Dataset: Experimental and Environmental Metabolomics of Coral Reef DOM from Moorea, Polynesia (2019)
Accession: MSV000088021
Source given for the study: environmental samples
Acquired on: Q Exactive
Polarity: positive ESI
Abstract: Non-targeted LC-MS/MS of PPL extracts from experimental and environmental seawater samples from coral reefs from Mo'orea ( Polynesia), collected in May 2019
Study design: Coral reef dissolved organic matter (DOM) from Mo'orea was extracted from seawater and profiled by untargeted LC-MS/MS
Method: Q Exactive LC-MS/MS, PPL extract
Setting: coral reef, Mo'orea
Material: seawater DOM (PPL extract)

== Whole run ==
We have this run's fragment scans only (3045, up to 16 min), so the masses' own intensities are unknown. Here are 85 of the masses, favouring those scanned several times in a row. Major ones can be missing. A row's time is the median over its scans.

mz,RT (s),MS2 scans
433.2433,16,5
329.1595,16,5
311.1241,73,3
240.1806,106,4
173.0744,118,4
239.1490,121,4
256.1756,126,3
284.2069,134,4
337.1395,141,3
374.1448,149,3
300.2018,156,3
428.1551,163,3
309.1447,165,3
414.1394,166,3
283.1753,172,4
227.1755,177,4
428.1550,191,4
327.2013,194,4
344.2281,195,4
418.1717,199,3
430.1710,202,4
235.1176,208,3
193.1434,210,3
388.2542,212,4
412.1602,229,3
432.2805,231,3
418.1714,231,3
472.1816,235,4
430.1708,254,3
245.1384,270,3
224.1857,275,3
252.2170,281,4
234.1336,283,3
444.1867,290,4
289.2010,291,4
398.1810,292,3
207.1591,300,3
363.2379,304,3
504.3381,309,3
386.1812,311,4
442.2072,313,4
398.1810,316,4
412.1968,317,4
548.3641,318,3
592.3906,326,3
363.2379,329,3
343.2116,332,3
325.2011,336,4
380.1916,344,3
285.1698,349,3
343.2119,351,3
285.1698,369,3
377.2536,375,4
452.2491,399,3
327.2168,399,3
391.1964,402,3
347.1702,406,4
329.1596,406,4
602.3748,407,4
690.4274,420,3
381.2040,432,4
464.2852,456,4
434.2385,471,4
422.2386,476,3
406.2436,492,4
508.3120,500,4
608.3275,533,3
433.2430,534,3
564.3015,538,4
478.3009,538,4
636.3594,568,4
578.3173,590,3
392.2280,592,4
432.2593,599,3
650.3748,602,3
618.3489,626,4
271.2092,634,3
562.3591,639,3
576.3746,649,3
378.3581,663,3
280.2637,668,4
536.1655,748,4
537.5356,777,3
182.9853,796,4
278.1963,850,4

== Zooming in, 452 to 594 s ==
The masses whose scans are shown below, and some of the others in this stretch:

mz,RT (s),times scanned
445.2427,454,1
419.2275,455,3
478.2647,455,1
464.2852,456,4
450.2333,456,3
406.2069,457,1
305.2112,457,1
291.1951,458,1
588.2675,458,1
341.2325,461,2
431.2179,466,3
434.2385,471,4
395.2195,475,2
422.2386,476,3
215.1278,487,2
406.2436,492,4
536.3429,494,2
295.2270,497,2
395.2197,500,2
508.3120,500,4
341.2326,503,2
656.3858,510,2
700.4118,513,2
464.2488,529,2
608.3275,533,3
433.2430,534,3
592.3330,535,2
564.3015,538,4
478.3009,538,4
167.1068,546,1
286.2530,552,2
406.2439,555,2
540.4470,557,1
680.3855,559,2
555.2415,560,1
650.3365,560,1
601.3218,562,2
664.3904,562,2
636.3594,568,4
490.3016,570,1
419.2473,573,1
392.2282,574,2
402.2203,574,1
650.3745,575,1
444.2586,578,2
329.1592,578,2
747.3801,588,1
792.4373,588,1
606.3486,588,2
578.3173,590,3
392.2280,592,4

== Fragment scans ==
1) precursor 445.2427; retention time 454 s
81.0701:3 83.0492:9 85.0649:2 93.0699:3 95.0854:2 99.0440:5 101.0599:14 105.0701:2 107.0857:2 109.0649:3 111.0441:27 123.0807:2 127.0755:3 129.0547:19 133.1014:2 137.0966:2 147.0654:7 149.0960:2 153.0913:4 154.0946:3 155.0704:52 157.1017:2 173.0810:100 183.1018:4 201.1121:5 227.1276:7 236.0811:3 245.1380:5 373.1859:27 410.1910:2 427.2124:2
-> Best ion formula, uncertain: C22H37O9+. This spectrum alone may not be enough to confirm it.
Peak formulas, by exact mass:
373.1859 = C18H29O8+ (C4H8O lost)
245.1380 = C12H21O5+
227.1276 = C12H19O4+
201.1121 = C10H17O4+
183.1018 = C10H15O3+
173.0810 = C8H13O4+
155.0704 = C8H11O3+
111.0441 = C6H7O2+
101.0599 = C5H9O2+
99.0440 = C5H7O2+
83.0492 = C5H7O+

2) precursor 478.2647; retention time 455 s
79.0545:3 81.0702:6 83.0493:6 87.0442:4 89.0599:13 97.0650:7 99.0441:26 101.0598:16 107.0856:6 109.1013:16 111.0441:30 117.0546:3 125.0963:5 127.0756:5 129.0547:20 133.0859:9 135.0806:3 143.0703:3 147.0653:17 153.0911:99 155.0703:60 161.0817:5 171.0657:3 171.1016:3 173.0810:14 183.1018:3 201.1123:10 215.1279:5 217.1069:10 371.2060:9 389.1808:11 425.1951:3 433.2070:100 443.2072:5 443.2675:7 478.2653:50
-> Likely formula C22H36O10 ([M+NH4]+, ion C22H40NO10+). This scan alone may not settle the call.
Peak formulas, by exact mass:
478.2653 = precursor
433.2070 = C20H33O10+ (C2H7N lost)
389.1808 = C18H29O9+ (C4H11NO lost)
371.2060 = C19H31O7+
217.1069 = C10H17O5+
215.1279 = C11H19O4+
201.1123 = C10H17O4+
173.0810 = C8H13O4+
161.0817 = C7H13O4+
155.0703 = C8H11O3+
153.0911 = C9H13O2+
133.0859 = C6H13O3+
127.0756 = C7H11O2+
125.0963 = C8H13O+
111.0441 = C6H7O2+
109.1013 = C8H13+
107.0856 = C8H11+
101.0598 = C5H9O2+
99.0441 = C5H7O2+
97.0650 = C6H9O+
89.0599 = C4H9O2+
87.0442 = C4H7O2+
83.0493 = C5H7O+
81.0702 = C6H9+

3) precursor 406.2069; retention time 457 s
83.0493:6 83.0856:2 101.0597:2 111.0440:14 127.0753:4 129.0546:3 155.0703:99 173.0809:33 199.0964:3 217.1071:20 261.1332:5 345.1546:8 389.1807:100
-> Tentatively 1,4,7,14,17-pentaoxacyclotricosane-8,13,18,23-tetrone, O=C1CCCCC(=O)OCCOC(=O)CCCCC(=O)OCCOCCO1 (C18H28O9, [M+NH4]+). Class: Carboxylic acids and derivatives.
Peak formulas, by exact mass:
389.1807 = C18H29O9+ (NH3 lost)
345.1546 = C16H25O8+ (C2H7NO lost)
261.1332 = C12H21O6+
217.1071 = C10H17O5+
173.0809 = C8H13O4+
155.0703 = C8H11O3+
111.0440 = C6H7O2+
83.0493 = C5H7O+
Structure candidates for C18H28O9 [M+NH4]+, most likely first:
64% 1,4,7,14,17-pentaoxacyclotricosane-8,13,18,23-tetrone, O=C1CCCCC(=O)OCCOC(=O)CCCCC(=O)OCCOCCO1
36% not listed

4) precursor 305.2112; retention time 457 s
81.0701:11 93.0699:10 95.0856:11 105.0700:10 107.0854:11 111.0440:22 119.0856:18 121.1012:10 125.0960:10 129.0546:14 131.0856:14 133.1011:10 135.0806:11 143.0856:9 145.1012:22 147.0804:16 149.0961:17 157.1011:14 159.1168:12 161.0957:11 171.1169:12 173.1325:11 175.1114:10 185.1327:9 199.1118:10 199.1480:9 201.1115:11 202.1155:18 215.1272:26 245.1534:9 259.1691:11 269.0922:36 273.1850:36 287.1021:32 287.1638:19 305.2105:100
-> Best ion formula, uncertain: C19H29O3+.
Peak formulas, by exact mass:
305.2105 = precursor
273.1850 = C18H25O2+ (CH4O lost)
259.1691 = C17H23O2+ (C2H6O lost)
245.1534 = C16H21O2+ (C3H8O lost)
199.1480 = C15H19+
185.1327 = C14H17+
175.1114 = C12H15O+
173.1325 = C13H17+
171.1169 = C13H15+
161.0957 = C11H13O+
159.1168 = C12H15+
157.1011 = C12H13+
149.0961 = C10H13O+
145.1012 = C11H13+
143.0856 = C11H11+
135.0806 = C9H11O+
133.1011 = C10H13+
131.0856 = C10H11+
125.0960 = C8H13O+
121.1012 = C9H13+
119.0856 = C9H11+
111.0440 = C6H7O2+
107.0854 = C8H11+
105.0700 = C8H9+
95.0856 = C7H11+
93.0699 = C7H9+
81.0701 = C6H9+
Structure candidates for C19H28O3 [M+H]+, most likely first:
13% CC12CC(O)C3C(CC=C4CC(O)CCC43C)C1CCC2=O
9% 4,5-Epoxy-17beta-hydroxy-5-androstan-3-one, CC12CCC3C(CCC45OC4C(=O)CCC35C)C1CCC2O
4% 3beta-hydroxy-5alpha,6alpha-epoxyandrostane-17-one, CC12CCC3C(CC4OC45CC(O)CCC35C)C1CCC2=O
74% not listed

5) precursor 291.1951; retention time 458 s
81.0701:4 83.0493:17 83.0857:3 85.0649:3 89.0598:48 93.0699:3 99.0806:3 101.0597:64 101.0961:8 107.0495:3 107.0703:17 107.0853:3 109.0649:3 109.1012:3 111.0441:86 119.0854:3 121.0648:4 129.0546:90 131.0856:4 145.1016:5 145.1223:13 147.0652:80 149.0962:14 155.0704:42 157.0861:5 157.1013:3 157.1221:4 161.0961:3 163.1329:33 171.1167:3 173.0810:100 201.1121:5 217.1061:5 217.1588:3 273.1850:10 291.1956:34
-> The ion is C18H27O3+.
Peak formulas, by exact mass:
291.1956 = precursor
273.1850 = C18H25O2+ (H2O lost)
163.1329 = C8H19O3+
157.0861 = C8H13O3+
155.0704 = C8H11O3+
149.0962 = C10H13O+
145.1223 = C8H17O2+
145.1016 = C11H13+
111.0441 = C6H7O2+
107.0703 = C4H11O3+
101.0961 = C6H13O+
101.0597 = C5H9O2+
83.0493 = C5H7O+

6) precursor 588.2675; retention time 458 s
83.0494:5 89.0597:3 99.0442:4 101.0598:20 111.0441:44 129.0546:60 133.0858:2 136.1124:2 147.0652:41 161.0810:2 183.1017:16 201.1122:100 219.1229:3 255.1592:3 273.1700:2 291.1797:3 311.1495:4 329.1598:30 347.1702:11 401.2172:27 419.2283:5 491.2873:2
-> Best ion formula, uncertain: C24H46NO13S+.
Peak formulas, by exact mass:
419.2283 = C20H35O9+
401.2172 = C20H33O8+
347.1702 = C16H27O8+
329.1598 = C16H25O7+
201.1122 = C10H17O4+
183.1017 = C10H15O3+
111.0441 = C6H7O2+
101.0598 = C5H9O2+
83.0494 = C5H7O+

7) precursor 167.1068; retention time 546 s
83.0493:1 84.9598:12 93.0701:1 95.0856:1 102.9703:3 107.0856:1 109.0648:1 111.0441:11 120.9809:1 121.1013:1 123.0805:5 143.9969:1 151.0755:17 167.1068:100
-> Likely formula C10H14O2 ([M+H]+, ion C10H15O2+).
Peak formulas, by exact mass:
167.1068 = precursor
151.0755 = C9H11O2+ (CH4 lost)
123.0805 = C8H11O+ (C2H4O lost)
121.1013 = C9H13+ (CH2O2 lost)
111.0441 = C6H7O2+ (C4H8 lost)
107.0856 = C8H11+ (C2H4O2 lost)
95.0856 = C7H11+ (C3H4O2 lost)
Structure candidates for C10H14O2 [M+H]+, most likely first:
24% Tert-Butylhydroquinone, CC(C)(C)c1cc(O)ccc1O
7% 4-tert-Butylcatechol, CC(C)(C)c1ccc(O)c(O)c1
69% not listed

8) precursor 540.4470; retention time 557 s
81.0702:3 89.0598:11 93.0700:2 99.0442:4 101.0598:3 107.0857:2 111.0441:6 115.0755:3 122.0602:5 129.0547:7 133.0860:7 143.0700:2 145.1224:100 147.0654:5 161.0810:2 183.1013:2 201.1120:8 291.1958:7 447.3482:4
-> Likely formula C28H58O8 ([M+NH4]+, ion C28H62NO8+). Class: Organooxygen compounds. This scan alone may not settle the call.
Peak formulas, by exact mass:
291.1958 = C18H27O3+
201.1120 = C10H17O4+
145.1224 = C8H17O2+
111.0441 = C6H7O2+
99.0442 = C5H7O2+
Structure candidates for C28H58O8 [M+NH4]+, most likely first:
38% CCCCCCCCCCCCCCOCCOCCOCCOCCOCCOCCOCCO
62% not listed

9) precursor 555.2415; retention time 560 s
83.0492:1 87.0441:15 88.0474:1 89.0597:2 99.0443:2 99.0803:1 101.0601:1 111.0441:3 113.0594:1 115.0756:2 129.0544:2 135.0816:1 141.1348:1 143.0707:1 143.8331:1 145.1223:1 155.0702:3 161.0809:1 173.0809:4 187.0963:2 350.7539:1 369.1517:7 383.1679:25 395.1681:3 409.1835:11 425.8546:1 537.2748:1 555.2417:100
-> Best ion formula, uncertain: C25H40NaO12+.
Peak formulas, by exact mass:
555.2417 = precursor
409.1835 = C19H30NaO8+
395.1681 = C18H28NaO8+
383.1679 = C17H28NaO8+
369.1517 = C16H26NaO8+
187.0963 = C9H15O4+
173.0809 = C8H13O4+
161.0809 = C7H13O4+
155.0702 = C8H11O3+
145.1223 = C8H17O2+
115.0756 = C6H11O2+
111.0441 = C6H7O2+
99.0803 = C6H11O+
99.0443 = C5H7O2+
89.0597 = C4H9O2+
87.0441 = C4H7O2+
83.0492 = C5H7O+

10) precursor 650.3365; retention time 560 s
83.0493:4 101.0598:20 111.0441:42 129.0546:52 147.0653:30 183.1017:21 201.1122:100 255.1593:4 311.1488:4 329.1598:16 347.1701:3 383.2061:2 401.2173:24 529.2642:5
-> Best ion formula, uncertain: C30H52NO14+.
Peak formulas, by exact mass:
529.2642 = C26H41O11+
401.2173 = C20H33O8+
329.1598 = C16H25O7+
201.1122 = C10H17O4+
183.1017 = C10H15O3+
111.0441 = C6H7O2+
101.0598 = C5H9O2+
83.0493 = C5H7O+
Structure candidates for C30H48O14 [M+NH4]+, most likely first:
14% O=C(O)CCCCC(=O)OCCCCOC(=O)CCCCC(=O)OCCCCOC(=O)CCCCC(=O)OCCCC(=O)O (in silico)
86% not listed

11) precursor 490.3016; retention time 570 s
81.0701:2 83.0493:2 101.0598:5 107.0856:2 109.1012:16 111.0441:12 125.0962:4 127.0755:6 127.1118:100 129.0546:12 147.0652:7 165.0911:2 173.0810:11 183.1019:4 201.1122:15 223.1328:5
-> Best ion formula, uncertain: C24H44NO9+. This scan alone may not settle the call.
Peak formulas, by exact mass:
223.1328 = C13H19O3+
201.1122 = C10H17O4+
173.0810 = C8H13O4+
127.1118 = C8H15O+
127.0755 = C7H11O2+
111.0441 = C6H7O2+
109.1012 = C8H13+
101.0598 = C5H9O2+

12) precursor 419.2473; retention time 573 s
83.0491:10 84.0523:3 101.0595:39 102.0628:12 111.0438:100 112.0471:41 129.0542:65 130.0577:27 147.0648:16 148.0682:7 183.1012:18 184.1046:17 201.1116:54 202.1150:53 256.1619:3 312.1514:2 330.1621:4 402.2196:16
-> Likely formula C20H32O8 ([M+NH4]+, ion C20H36NO8+). What was isolated is the M+1 isotope of that ion.

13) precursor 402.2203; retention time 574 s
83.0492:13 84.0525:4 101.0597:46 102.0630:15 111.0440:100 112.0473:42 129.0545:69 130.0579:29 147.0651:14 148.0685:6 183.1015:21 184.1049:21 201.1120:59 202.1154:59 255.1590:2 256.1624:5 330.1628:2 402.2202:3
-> Likely (AA-BD)2 cylic, O=C1CCCCC(=O)OCCCCOC(=O)CCCCC(=O)OCCCCO1 (C20H32O8, [M+H]+). Class: Carboxylic acids and derivatives. What was isolated is the M+1 isotope of that ion.

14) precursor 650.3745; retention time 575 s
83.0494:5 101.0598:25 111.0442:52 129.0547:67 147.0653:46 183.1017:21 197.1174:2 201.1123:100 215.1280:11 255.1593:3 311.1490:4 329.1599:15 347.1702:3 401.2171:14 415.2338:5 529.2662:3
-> Likely formula C31H52O13 ([M+NH4]+, ion C31H56NO13+).
Peak formulas, by exact mass:
415.2338 = C21H35O8+
401.2171 = C20H33O8+
329.1599 = C16H25O7+
215.1280 = C11H19O4+
201.1123 = C10H17O4+
183.1017 = C10H15O3+
111.0442 = C6H7O2+
101.0598 = C5H9O2+
83.0494 = C5H7O+

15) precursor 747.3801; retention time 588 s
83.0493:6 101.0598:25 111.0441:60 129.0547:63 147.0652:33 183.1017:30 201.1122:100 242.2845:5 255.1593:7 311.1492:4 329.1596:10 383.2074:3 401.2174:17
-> Best ion formula, uncertain: C36H59O16+. Another ion of the same compound would help confirm this.
Peak formulas, by exact mass:
401.2174 = C20H33O8+
329.1596 = C16H25O7+
311.1492 = C16H23O6+
255.1593 = C14H23O4+
201.1122 = C10H17O4+
183.1017 = C10H15O3+
111.0441 = C6H7O2+
101.0598 = C5H9O2+
83.0493 = C5H7O+

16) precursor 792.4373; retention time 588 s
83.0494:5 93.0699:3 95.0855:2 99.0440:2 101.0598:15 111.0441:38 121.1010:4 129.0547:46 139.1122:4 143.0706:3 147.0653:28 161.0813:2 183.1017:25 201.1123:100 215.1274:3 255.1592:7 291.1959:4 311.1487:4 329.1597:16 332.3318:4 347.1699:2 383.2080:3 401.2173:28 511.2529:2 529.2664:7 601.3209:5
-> Best ion formula, uncertain: C38H66NO16+.
Peak formulas, by exact mass:
601.3209 = C30H49O12+
401.2173 = C20H33O8+
332.3318 = C23H42N+
329.1597 = C16H25O7+
255.1592 = C14H23O4+
201.1123 = C10H17O4+
183.1017 = C10H15O3+
139.1122 = C9H15O+
111.0441 = C6H7O2+
101.0598 = C5H9O2+
83.0494 = C5H7O+

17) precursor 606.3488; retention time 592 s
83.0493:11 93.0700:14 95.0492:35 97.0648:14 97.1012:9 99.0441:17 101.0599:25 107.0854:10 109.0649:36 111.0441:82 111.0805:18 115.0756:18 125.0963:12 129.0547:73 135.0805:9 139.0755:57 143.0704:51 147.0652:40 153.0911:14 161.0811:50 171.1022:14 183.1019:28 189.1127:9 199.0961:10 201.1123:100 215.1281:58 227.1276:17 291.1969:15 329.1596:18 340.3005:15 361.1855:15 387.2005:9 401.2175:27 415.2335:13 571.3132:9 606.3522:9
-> Likely formula C29H48O12 ([M+NH4]+, ion C29H52NO12+). Class: Carboxylic acids and derivatives.
Peak formulas, by exact mass:
606.3522 = precursor
571.3132 = C29H47O11+ (H2O + NH3 lost)
415.2335 = C21H35O8+
401.2175 = C20H33O8+
387.2005 = C19H31O8+
361.1855 = C17H29O8+
329.1596 = C16H25O7+
227.1276 = C12H19O4+
215.1281 = C11H19O4+
201.1123 = C10H17O4+
199.0961 = C10H15O4+
189.1127 = C9H17O4+
183.1019 = C10H15O3+
171.1022 = C9H15O3+
161.0811 = C7H13O4+
153.0911 = C9H13O2+
143.0704 = C7H11O3+
139.0755 = C8H11O2+
135.0805 = C9H11O+
125.0963 = C8H13O+
115.0756 = C6H11O2+
111.0805 = C7H11O+
111.0441 = C6H7O2+
109.0649 = C7H9O+
107.0854 = C8H11+
101.0599 = C5H9O2+
99.0441 = C5H7O2+
97.1012 = C7H13+
97.0648 = C6H9O+
95.0492 = C6H7O+
93.0700 = C7H9+
83.0493 = C5H7O+

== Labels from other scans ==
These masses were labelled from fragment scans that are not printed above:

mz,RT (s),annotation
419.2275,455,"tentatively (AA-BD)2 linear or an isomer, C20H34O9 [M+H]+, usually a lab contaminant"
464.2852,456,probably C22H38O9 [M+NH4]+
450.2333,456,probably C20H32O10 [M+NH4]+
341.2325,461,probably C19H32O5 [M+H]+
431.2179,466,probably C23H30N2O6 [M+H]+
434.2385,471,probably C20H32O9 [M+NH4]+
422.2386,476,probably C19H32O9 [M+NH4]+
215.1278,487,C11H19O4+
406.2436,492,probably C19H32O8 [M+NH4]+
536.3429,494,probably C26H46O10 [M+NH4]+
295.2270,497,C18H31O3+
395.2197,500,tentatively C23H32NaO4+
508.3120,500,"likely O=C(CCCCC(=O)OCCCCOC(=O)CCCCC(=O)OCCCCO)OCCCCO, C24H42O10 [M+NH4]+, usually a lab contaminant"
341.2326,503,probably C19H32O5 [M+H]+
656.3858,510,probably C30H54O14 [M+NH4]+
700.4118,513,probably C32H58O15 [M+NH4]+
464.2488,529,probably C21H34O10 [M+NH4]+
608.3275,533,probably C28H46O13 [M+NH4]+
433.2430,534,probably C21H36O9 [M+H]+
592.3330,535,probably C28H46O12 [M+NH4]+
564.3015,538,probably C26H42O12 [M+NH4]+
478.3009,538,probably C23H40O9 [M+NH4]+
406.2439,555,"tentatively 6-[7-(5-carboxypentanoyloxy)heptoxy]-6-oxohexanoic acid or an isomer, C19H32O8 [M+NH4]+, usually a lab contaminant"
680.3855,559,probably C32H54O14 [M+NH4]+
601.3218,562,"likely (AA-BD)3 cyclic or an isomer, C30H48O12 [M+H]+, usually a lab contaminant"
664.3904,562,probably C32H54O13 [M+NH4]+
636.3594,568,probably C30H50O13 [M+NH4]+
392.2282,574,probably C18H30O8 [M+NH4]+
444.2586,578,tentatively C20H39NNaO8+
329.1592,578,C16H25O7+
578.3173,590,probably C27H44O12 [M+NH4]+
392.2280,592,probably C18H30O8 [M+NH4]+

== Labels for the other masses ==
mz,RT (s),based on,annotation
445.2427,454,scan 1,tentatively C22H37O9+
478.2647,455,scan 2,probably C22H36O10 [M+NH4]+
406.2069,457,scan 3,"tentatively 1,4,7,14,17-pentaoxacyclotricosane-8,13,18,23-tetrone, C18H28O9 [M+NH4]+, usually a lab contaminant"
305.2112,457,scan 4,tentatively C19H29O3+
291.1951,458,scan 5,C18H27O3+
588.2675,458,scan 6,tentatively C24H46NO13S+
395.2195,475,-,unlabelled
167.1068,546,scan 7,probably C10H14O2 [M+H]+
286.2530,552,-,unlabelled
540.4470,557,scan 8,probably C28H58O8 [M+NH4]+
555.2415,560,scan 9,tentatively C25H40NaO12+
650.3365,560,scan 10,tentatively C30H52NO14+
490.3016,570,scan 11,tentatively C24H44NO9+
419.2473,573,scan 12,perhaps an isotope peak of C20H36NO8+
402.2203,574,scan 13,perhaps an isotope peak of C20H33O8+
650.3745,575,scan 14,probably C31H52O13 [M+NH4]+
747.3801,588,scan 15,tentatively C36H59O16+
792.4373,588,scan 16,tentatively C38H66NO16+
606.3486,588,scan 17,probably C29H48O12 [M+NH4]+